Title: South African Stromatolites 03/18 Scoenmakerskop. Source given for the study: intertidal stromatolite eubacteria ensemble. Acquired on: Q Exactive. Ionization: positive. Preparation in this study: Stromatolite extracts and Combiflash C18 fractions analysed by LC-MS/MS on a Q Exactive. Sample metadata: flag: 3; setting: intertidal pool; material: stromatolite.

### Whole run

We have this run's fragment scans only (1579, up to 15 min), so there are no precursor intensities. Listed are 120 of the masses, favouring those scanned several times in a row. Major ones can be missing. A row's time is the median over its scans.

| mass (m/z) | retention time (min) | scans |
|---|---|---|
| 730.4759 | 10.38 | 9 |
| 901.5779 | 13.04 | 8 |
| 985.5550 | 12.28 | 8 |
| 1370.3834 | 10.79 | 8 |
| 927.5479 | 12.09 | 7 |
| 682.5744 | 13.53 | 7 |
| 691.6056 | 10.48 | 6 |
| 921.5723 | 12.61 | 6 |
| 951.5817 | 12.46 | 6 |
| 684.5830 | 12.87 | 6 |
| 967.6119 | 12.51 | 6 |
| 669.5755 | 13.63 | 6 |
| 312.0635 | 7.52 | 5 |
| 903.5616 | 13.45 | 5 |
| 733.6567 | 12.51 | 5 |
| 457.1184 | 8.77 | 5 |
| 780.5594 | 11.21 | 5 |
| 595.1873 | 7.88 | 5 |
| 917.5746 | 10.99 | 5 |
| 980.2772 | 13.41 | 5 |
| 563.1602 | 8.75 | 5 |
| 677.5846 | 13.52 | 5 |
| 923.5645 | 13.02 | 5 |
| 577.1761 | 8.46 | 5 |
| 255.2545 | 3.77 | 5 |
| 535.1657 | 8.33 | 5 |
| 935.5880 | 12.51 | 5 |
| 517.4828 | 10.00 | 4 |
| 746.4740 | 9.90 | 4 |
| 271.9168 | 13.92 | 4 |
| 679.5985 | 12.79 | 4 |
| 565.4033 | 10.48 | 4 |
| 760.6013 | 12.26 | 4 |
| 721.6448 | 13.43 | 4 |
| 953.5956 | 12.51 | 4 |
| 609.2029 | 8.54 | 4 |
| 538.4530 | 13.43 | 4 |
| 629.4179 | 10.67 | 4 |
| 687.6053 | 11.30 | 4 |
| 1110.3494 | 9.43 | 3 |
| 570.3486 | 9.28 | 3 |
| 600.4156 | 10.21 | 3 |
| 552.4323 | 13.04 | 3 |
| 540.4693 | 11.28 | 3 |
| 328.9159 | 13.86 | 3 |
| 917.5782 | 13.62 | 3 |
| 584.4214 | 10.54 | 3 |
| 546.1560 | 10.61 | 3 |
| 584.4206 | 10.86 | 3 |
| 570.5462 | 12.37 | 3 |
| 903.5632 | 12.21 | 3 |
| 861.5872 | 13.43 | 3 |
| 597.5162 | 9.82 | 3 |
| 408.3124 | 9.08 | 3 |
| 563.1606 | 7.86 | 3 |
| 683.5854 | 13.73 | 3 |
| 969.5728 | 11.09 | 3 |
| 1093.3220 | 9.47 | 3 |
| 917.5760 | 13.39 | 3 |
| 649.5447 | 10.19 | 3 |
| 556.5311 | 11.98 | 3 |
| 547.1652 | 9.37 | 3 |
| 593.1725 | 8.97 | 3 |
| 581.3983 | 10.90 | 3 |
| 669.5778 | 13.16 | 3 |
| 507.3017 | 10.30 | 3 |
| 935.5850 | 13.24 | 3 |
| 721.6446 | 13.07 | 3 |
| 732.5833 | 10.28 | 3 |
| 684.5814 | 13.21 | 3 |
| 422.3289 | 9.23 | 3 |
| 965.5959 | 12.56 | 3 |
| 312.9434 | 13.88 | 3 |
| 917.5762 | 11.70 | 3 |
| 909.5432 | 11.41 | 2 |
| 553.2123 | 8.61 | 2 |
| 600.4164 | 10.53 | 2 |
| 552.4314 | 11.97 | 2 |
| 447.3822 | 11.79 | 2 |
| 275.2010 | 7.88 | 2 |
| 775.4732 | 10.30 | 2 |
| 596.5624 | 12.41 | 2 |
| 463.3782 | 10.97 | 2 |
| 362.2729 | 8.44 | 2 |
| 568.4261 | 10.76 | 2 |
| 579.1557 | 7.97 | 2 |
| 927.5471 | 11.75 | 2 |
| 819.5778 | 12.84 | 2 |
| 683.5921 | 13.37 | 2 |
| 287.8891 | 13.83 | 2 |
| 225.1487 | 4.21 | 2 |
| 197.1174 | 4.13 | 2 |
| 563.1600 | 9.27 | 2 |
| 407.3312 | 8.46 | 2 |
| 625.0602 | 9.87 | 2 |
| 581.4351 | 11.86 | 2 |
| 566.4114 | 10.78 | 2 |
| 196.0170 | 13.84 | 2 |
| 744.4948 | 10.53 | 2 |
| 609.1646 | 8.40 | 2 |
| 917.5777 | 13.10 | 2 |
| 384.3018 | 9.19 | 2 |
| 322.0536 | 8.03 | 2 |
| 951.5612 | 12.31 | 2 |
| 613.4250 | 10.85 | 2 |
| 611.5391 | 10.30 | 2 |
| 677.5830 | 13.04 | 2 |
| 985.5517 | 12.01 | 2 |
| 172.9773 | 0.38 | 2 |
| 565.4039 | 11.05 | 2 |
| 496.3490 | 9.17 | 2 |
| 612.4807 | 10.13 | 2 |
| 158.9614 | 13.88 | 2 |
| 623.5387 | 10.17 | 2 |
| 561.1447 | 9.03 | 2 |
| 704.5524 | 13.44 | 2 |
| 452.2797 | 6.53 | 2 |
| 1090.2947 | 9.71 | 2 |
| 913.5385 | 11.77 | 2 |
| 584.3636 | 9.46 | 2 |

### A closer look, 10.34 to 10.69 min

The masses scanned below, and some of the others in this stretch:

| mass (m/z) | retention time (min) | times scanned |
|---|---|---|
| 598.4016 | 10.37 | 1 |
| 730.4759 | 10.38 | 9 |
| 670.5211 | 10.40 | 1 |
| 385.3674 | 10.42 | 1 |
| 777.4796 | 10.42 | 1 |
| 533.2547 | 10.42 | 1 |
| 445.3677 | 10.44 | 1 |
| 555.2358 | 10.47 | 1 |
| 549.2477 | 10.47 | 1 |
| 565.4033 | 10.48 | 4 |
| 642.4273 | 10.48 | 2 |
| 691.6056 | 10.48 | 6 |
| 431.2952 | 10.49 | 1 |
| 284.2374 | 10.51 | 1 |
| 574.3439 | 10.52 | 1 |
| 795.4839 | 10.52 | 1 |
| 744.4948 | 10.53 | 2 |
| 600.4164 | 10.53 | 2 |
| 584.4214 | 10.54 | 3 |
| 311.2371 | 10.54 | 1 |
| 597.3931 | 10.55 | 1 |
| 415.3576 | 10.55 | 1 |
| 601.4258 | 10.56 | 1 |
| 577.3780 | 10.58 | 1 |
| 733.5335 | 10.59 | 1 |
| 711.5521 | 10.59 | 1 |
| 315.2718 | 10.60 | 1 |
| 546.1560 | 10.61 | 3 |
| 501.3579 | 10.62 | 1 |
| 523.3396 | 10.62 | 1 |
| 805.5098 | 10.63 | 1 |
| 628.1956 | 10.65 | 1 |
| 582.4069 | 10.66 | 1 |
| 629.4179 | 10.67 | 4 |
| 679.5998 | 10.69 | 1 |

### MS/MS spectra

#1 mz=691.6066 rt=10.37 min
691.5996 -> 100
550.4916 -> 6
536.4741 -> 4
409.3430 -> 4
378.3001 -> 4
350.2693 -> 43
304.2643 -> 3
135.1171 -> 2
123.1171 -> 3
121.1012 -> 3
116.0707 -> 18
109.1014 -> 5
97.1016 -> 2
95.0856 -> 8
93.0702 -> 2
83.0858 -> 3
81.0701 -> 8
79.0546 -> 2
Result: Fragments with one fitting formula: 135.1171 C10H15+, 123.1171 C9H15+, 121.1012 C9H13+, 116.0707 C5H10NO2+, 109.1014 C8H13+, 97.1016 C7H13+, 95.0856 C7H11+, 83.0858 C6H11+, 81.0701 C6H9+. No confident formula. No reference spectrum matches.

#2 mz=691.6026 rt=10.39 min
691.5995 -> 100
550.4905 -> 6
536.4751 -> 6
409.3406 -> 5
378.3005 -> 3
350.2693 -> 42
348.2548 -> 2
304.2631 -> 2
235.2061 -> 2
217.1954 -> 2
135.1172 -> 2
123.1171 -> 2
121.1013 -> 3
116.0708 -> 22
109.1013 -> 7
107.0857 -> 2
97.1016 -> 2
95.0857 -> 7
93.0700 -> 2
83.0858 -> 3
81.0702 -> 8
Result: Fragments with one fitting formula: 123.1171 C9H15+, 121.1013 C9H13+, 116.0708 C5H10NO2+, 109.1013 C8H13+, 95.0857 C7H11+, 93.0700 C7H9+, 83.0858 C6H11+, 81.0702 C6H9+. No confident formula. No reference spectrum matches.

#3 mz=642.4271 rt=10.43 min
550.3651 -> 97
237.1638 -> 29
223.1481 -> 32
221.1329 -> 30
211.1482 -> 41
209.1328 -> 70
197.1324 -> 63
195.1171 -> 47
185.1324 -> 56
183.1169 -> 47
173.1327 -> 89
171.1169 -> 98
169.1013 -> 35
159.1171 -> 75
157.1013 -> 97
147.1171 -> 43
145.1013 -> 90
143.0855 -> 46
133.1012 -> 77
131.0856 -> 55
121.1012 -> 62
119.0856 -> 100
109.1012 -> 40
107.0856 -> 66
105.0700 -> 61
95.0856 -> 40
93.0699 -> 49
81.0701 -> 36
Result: Fragments with one fitting formula: 173.1327 C13H17+, 171.1169 C13H15+, 169.1013 C13H13+, 159.1171 C12H15+, 157.1013 C12H13+, 147.1171 C11H15+, 145.1013 C11H13+, 143.0855 C11H11+, 133.1012 C10H13+, 131.0856 C10H11+, 121.1012 C9H13+, 119.0856 C9H11+, 109.1012 C8H13+, 107.0856 C8H11+, 105.0700 C8H9+, 95.0856 C7H11+, 93.0699 C7H9+, 81.0701 C6H9+. No confident formula. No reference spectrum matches.

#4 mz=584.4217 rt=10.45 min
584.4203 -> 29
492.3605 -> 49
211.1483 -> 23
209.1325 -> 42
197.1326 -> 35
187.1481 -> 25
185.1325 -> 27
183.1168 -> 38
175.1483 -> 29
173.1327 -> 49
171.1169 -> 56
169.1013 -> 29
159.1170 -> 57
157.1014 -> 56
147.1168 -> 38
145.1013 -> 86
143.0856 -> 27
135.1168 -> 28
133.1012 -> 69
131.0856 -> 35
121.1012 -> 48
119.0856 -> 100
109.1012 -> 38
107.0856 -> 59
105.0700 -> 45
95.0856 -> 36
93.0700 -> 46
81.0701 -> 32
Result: Fragments with one fitting formula: 173.1327 C13H17+, 171.1169 C13H15+, 169.1013 C13H13+, 159.1170 C12H15+, 157.1014 C12H13+, 147.1168 C11H15+, 145.1013 C11H13+, 143.0856 C11H11+, 135.1168 C10H15+, 133.1012 C10H13+, 131.0856 C10H11+, 121.1012 C9H13+, 119.0856 C9H11+, 109.1012 C8H13+, 107.0856 C8H11+, 105.0700 C8H9+, 95.0856 C7H11+, 93.0700 C7H9+, 81.0701 C6H9+. Tentative formulas, best first: C38H54N3O2+ 0.09. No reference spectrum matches.

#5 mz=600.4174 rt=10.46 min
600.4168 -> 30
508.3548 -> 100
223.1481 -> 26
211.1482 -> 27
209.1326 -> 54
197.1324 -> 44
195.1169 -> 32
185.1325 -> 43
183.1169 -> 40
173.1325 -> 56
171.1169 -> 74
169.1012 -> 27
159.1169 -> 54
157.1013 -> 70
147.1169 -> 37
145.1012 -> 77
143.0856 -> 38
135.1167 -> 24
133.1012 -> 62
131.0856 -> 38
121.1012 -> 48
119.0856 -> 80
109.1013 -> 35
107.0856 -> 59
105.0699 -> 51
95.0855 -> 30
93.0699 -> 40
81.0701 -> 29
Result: Tentative composition C40H55O4+. The selected precursor is its M+1 isotope peak.

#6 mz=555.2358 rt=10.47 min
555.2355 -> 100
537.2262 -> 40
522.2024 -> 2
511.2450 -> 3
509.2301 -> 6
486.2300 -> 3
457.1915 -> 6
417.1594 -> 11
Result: Ion C33H32N4NaO3+, likely [M+Na]+ of C33H32N4O3; structure open. Class: Tetrapyrroles and derivatives. Another ion of the same compound would help confirm this.
Assigned peaks: 555.2355 = C33H32N4NaO3+ precursor | 537.2262 = C33H30N4NaO2+ | 511.2450 = C32H32N4NaO+ | 509.2301 = C32H30N4NaO+

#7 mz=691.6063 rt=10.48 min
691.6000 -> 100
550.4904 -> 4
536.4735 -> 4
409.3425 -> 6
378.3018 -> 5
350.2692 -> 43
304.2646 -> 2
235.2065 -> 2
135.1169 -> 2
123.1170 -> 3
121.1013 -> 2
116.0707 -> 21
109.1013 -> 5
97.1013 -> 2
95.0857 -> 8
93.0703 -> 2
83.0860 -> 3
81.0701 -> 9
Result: Fragments with one fitting formula: 135.1169 C10H15+, 123.1170 C9H15+, 121.1013 C9H13+, 116.0707 C5H10NO2+, 109.1013 C8H13+, 97.1013 C7H13+, 95.0857 C7H11+, 83.0860 C6H11+, 81.0701 C6H9+. No confident formula. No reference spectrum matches.

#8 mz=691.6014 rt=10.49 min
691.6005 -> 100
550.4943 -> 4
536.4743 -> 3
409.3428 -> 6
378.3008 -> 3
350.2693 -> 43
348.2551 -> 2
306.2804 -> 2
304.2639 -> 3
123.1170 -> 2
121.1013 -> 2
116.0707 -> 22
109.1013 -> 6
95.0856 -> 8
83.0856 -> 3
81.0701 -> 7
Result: Fragments with one fitting formula: 123.1170 C9H15+, 121.1013 C9H13+, 116.0707 C5H10NO2+, 109.1013 C8H13+, 95.0856 C7H11+, 83.0856 C6H11+, 81.0701 C6H9+. Tentative formulas, best first: C42H79N2O5+ 0.16. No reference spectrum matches.

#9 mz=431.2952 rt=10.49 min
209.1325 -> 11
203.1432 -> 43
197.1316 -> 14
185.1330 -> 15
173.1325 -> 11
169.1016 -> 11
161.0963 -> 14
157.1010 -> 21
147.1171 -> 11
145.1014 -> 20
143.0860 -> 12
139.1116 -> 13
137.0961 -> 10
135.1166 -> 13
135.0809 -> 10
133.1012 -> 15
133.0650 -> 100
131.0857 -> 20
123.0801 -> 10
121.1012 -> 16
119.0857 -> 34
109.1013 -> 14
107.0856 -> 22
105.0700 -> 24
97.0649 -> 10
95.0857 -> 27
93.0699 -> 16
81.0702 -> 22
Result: Ion C30H39O2+, likely [M+H]+ of C30H38O2; structure open.
Ranked candidates for C30H38O2 [M+H]+: CC(C=O)=CC=CC(C)=CC=CC=C(C)C=CC=C(C)C=CC1=C(C)C(=O)CCC1(C)C (in silico): 0.14 | none of these: 0.86
Assigned peaks: 209.1325 = C16H17+ | 203.1432 = C14H19O+ | 197.1316 = C15H17+ | 185.1330 = C14H17+ | 173.1325 = C13H17+ | 169.1016 = C13H13+ | 161.0963 = C11H13O+ | 157.1010 = C12H13+ | 147.1171 = C11H15+ | 145.1014 = C11H13+ | 143.0860 = C11H11+ | 139.1116 = C9H15O+ | 137.0961 = C9H13O+ | 135.1166 = C10H15+ | 135.0809 = C9H11O+ | 133.1012 = C10H13+ | 133.0650 = C9H9O+ | 131.0857 = C10H11+ | 123.0801 = C8H11O+ | 121.1012 = C9H13+ | 119.0857 = C9H11+ | 109.1013 = C8H13+ | 107.0856 = C8H11+ | 105.0700 = C8H9+ | 97.0649 = C6H9O+ | 95.0857 = C7H11+ | 93.0699 = C7H9+ | 81.0702 = C6H9+

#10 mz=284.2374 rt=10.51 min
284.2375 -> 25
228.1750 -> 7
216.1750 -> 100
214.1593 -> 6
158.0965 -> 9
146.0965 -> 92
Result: Composition C20H30N+; not identified further.
Assigned peaks: 284.2375 = C20H30N+ precursor | 228.1750 = C16H22N+ | 216.1750 = C15H22N+ | 214.1593 = C15H20N+ | 158.0965 = C11H12N+ | 146.0965 = C10H12N+

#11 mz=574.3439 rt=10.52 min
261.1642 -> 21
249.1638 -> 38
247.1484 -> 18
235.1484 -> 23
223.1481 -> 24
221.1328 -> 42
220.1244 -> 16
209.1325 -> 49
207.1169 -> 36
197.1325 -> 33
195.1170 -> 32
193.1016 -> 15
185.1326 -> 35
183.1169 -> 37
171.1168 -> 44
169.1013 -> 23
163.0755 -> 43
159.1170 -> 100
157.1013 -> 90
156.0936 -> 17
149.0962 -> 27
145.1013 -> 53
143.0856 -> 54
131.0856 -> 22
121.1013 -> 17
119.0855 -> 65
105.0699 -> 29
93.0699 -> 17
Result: Fragments with one fitting formula: 171.1168 C13H15+, 169.1013 C13H13+, 159.1170 C12H15+, 157.1013 C12H13+, 145.1013 C11H13+, 143.0856 C11H11+, 131.0856 C10H11+, 121.1013 C9H13+, 119.0855 C9H11+, 105.0699 C8H9+, 93.0699 C7H9+. Tentative formulas, best first: C25H52NO13+ 0.32. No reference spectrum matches.

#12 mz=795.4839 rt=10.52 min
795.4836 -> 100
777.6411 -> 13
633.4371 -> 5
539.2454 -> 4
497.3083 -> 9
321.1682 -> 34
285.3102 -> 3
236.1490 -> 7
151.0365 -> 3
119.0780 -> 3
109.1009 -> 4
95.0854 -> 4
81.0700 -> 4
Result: Fragments with one fitting formula: 109.1009 C8H13+, 95.0854 C7H11+, 81.0700 C6H9+. No confident formula. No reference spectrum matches.

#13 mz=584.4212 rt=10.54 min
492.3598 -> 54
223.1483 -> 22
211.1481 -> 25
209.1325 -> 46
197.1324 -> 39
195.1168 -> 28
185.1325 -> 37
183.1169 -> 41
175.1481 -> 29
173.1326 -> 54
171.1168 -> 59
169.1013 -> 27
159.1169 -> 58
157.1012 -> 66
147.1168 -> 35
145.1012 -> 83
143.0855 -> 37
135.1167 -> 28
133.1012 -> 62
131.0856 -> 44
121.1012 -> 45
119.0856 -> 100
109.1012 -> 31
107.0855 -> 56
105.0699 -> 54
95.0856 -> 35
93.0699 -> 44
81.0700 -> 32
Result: Fragments with one fitting formula: 173.1326 C13H17+, 171.1168 C13H15+, 169.1013 C13H13+, 159.1169 C12H15+, 157.1012 C12H13+, 147.1168 C11H15+, 145.1012 C11H13+, 143.0855 C11H11+, 135.1167 C10H15+, 133.1012 C10H13+, 131.0856 C10H11+, 121.1012 C9H13+, 119.0856 C9H11+, 109.1012 C8H13+, 107.0855 C8H11+, 105.0699 C8H9+, 95.0856 C7H11+, 93.0699 C7H9+, 81.0700 C6H9+. Tentative formulas, best first: C38H54N3O2+ 0.09. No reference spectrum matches.

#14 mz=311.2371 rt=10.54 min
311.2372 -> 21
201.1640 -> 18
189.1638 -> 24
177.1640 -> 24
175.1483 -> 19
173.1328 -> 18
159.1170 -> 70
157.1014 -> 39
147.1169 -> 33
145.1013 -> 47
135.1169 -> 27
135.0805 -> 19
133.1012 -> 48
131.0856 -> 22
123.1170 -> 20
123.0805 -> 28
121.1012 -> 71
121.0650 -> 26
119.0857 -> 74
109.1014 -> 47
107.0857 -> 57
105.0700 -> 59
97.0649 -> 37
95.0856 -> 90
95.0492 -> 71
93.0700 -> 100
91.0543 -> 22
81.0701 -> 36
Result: Composition C22H31O+; not identified further.
Ranked candidates: Desogestrel, C#CC1(O)CCC2C3CCC4=CCCCC4C3C(=C)CC21CC as [M+H]+: 0.07 | CC(C=CC=C(C)C1=CC2=C(C)CCCC2(C)CCC1)=CC=O as [M+H]+: 0.07 | CC(C=CC=C(C)C1=CC2=C(CCC1)CCCC2(C)C)=CC=O as [M+H]+: 0.06 | CC12Cc3cocc3CC1CCC1C2CCC2(C)C1CCC2(C)O as [M+H-H2O]+: 0.04 | none of these: 0.76
Assigned peaks: 311.2372 = C22H31O+ precursor | 201.1640 = C15H21+ | 189.1638 = C14H21+ | 177.1640 = C13H21+ | 175.1483 = C13H19+ | 173.1328 = C13H17+ | 159.1170 = C12H15+ | 157.1014 = C12H13+ | 147.1169 = C11H15+ | 145.1013 = C11H13+ | 135.1169 = C10H15+ | 135.0805 = C9H11O+ | 133.1012 = C10H13+ | 131.0856 = C10H11+ | 123.1170 = C9H15+ | 123.0805 = C8H11O+ | 121.1012 = C9H13+ | 121.0650 = C8H9O+ | 119.0857 = C9H11+ | 109.1014 = C8H13+ | 107.0857 = C8H11+ | 105.0700 = C8H9+ | 97.0649 = C6H9O+ | 95.0856 = C7H11+ | 95.0492 = C6H7O+ | 93.0700 = C7H9+ | 91.0543 = C7H7+ | 81.0701 = C6H9+

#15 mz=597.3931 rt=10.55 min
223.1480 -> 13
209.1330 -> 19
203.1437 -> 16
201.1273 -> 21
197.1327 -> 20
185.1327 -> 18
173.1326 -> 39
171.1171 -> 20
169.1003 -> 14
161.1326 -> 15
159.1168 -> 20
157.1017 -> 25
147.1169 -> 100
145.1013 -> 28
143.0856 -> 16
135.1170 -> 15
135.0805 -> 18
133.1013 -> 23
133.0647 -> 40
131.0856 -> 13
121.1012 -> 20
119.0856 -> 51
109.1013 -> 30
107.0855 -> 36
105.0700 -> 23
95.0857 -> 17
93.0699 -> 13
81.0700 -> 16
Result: Composition C40H53O4+; not identified further. Class: Prenol lipids.
Assigned peaks: 223.1480 = C17H19+ | 209.1330 = C16H17+ | 203.1437 = C14H19O+ | 201.1273 = C14H17O+ | 197.1327 = C15H17+ | 185.1327 = C14H17+ | 173.1326 = C13H17+ | 171.1171 = C13H15+ | 161.1326 = C12H17+ | 159.1168 = C12H15+ | 157.1017 = C12H13+ | 147.1169 = C11H15+ | 145.1013 = C11H13+ | 143.0856 = C11H11+ | 135.1170 = C10H15+ | 135.0805 = C9H11O+ | 133.1013 = C10H13+ | 133.0647 = C9H9O+ | 131.0856 = C10H11+ | 121.1012 = C9H13+ | 119.0856 = C9H11+ | 109.1013 = C8H13+ | 107.0855 = C8H11+ | 105.0700 = C8H9+ | 95.0857 = C7H11+ | 93.0699 = C7H9+ | 81.0700 = C6H9+

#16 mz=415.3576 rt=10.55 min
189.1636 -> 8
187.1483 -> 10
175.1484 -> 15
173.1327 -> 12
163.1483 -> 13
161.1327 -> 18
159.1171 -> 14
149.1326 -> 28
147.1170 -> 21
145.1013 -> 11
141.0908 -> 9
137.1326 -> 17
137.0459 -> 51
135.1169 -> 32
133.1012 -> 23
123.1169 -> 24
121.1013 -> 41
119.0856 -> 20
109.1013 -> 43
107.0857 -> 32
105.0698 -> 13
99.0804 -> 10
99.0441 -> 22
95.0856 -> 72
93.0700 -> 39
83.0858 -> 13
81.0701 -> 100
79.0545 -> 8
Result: Composition C28H47O2+; not identified further.
Assigned peaks: 189.1636 = C14H21+ | 187.1483 = C14H19+ | 175.1484 = C13H19+ | 173.1327 = C13H17+ | 163.1483 = C12H19+ | 161.1327 = C12H17+ | 159.1171 = C12H15+ | 149.1326 = C11H17+ | 147.1170 = C11H15+ | 145.1013 = C11H13+ | 141.0908 = C8H13O2+ | 137.1326 = C10H17+ | 135.1169 = C10H15+ | 133.1012 = C10H13+ | 123.1169 = C9H15+ | 121.1013 = C9H13+ | 119.0856 = C9H11+ | 109.1013 = C8H13+ | 107.0857 = C8H11+ | 105.0698 = C8H9+ | 99.0804 = C6H11O+ | 99.0441 = C5H7O2+ | 95.0856 = C7H11+ | 93.0700 = C7H9+ | 83.0858 = C6H11+ | 81.0701 = C6H9+ | 79.0545 = C6H7+

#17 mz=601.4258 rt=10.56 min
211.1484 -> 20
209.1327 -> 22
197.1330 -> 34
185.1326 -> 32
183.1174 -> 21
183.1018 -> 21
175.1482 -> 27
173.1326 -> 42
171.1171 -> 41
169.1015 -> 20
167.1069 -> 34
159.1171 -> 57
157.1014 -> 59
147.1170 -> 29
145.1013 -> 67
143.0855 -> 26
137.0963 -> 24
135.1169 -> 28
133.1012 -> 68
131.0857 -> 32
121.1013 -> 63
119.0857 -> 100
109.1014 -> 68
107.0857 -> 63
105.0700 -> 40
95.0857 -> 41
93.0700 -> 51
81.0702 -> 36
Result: Composition C40H57O4+; not identified further.
Assigned peaks: 211.1484 = C16H19+ | 209.1327 = C16H17+ | 197.1330 = C15H17+ | 185.1326 = C14H17+ | 183.1174 = C14H15+ | 183.1018 = C10H15O3+ | 175.1482 = C13H19+ | 173.1326 = C13H17+ | 171.1171 = C13H15+ | 169.1015 = C13H13+ | 167.1069 = C10H15O2+ | 159.1171 = C12H15+ | 157.1014 = C12H13+ | 147.1170 = C11H15+ | 145.1013 = C11H13+ | 143.0855 = C11H11+ | 137.0963 = C9H13O+ | 135.1169 = C10H15+ | 133.1012 = C10H13+ | 131.0857 = C10H11+ | 121.1013 = C9H13+ | 119.0857 = C9H11+ | 109.1014 = C8H13+ | 107.0857 = C8H11+ | 105.0700 = C8H9+ | 95.0857 = C7H11+ | 93.0700 = C7H9+ | 81.0702 = C6H9+

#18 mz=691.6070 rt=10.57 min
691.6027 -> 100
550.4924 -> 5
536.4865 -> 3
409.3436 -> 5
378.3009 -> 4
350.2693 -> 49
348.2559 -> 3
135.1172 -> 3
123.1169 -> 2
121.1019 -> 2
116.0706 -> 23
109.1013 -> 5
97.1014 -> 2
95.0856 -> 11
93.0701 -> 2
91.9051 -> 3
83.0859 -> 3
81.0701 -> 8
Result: Fragments with one fitting formula: 135.1172 C10H15+, 116.0706 C5H10NO2+, 109.1013 C8H13+, 95.0856 C7H11+, 83.0859 C6H11+, 81.0701 C6H9+. No confident formula. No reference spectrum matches.

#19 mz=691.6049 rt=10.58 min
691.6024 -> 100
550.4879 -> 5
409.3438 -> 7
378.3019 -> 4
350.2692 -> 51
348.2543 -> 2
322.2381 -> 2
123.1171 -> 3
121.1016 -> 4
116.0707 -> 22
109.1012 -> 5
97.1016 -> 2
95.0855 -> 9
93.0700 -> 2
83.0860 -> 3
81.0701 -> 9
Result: Fragments with one fitting formula: 123.1171 C9H15+, 121.1016 C9H13+, 116.0707 C5H10NO2+, 109.1012 C8H13+, 95.0855 C7H11+, 83.0860 C6H11+, 81.0701 C6H9+. No confident formula. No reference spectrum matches.

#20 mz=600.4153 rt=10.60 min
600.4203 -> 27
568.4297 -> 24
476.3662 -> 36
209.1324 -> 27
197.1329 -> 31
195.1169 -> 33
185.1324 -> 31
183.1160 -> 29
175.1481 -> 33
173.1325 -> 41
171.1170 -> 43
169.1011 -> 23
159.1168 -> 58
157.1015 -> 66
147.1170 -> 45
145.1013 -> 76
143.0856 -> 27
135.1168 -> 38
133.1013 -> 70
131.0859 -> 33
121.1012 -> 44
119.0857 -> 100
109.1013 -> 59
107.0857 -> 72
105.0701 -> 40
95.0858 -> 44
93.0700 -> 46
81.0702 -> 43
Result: Tentative composition C40H55O4+. The selected precursor is its M+1 isotope peak.

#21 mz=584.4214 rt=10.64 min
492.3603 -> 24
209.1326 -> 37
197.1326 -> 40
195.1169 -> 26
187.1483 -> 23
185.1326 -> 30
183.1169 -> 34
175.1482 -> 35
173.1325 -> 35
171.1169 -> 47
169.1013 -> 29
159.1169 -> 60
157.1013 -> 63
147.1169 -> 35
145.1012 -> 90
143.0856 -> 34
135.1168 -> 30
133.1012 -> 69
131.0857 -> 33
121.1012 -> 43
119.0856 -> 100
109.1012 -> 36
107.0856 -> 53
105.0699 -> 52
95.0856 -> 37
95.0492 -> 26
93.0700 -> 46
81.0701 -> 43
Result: Fragments with one fitting formula: 173.1325 C13H17+, 171.1169 C13H15+, 169.1013 C13H13+, 159.1169 C12H15+, 157.1013 C12H13+, 147.1169 C11H15+, 145.1012 C11H13+, 143.0856 C11H11+, 135.1168 C10H15+, 133.1012 C10H13+, 131.0857 C10H11+, 121.1012 C9H13+, 119.0856 C9H11+, 109.1012 C8H13+, 107.0856 C8H11+, 105.0699 C8H9+, 95.0856 C7H11+, 93.0700 C7H9+, 81.0701 C6H9+. Tentative formulas, best first: C38H54N3O2+ 0.09. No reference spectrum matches.

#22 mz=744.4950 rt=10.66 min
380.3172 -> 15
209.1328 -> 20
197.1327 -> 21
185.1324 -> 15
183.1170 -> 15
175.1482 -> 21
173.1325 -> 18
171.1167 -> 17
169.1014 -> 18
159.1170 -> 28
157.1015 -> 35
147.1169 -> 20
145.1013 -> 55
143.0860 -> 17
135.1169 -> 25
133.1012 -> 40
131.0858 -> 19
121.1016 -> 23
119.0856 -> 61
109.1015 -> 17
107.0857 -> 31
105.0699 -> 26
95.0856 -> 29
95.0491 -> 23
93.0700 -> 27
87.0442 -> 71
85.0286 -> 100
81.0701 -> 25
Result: Fragments with one fitting formula: 173.1325 C13H17+, 171.1167 C13H15+, 169.1014 C13H13+, 159.1170 C12H15+, 157.1015 C12H13+, 147.1169 C11H15+, 145.1013 C11H13+, 143.0860 C11H11+, 135.1169 C10H15+, 133.1012 C10H13+, 131.0858 C10H11+, 121.1016 C9H13+, 119.0856 C9H11+, 109.1015 C8H13+, 107.0857 C8H11+, 105.0699 C8H9+, 95.0856 C7H11+, 93.0700 C7H9+, 87.0442 C4H7O2+, 85.0286 C4H5O2+, 81.0701 C6H9+. No confident formula. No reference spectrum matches.

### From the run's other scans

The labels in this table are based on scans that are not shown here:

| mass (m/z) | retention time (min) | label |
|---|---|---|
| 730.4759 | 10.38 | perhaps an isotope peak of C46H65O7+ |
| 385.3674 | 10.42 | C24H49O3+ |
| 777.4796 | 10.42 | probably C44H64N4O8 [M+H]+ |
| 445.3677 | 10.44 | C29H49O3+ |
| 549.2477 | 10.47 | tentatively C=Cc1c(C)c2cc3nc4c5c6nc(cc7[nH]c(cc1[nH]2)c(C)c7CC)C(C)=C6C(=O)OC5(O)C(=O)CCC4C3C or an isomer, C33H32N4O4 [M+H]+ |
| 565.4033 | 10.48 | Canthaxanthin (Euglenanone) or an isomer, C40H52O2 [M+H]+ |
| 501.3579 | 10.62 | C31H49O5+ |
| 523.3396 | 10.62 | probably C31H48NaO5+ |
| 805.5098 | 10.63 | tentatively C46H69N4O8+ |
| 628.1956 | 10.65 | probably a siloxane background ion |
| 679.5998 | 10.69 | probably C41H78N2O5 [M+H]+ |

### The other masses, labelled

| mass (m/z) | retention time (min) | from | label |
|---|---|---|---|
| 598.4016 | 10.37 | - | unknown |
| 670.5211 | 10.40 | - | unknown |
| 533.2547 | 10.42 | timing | probably [M+H]+ of the molecule that gives 555.2358 (C33H32N4O3) |
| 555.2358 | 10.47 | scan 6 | probably C33H32N4O3 [M+Na]+ |
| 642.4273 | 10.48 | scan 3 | unknown |
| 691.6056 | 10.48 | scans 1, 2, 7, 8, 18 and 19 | unknown |
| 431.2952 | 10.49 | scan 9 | probably C30H38O2 [M+H]+ |
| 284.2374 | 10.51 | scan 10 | C20H30N+ |
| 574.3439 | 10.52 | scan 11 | unknown |
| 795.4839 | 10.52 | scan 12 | unknown |
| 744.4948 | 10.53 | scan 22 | unknown |
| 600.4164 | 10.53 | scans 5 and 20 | perhaps an isotope peak of C40H55O4+ |
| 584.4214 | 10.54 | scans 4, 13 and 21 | unknown |
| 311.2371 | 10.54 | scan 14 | C22H31O+ |
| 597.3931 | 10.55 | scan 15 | C40H53O4+ |
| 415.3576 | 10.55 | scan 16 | C28H47O2+ |
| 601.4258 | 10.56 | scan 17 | C40H57O4+ |
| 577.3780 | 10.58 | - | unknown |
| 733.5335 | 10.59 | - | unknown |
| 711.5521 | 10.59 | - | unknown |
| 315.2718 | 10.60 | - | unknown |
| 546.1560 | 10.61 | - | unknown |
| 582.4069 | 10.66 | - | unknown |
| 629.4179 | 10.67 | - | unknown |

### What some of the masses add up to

- At 10.47 min, 2 masses probably come from one molecule, C33H32N4O3: 555.2358 [M+Na]+ and 533.2547 [M+H]+.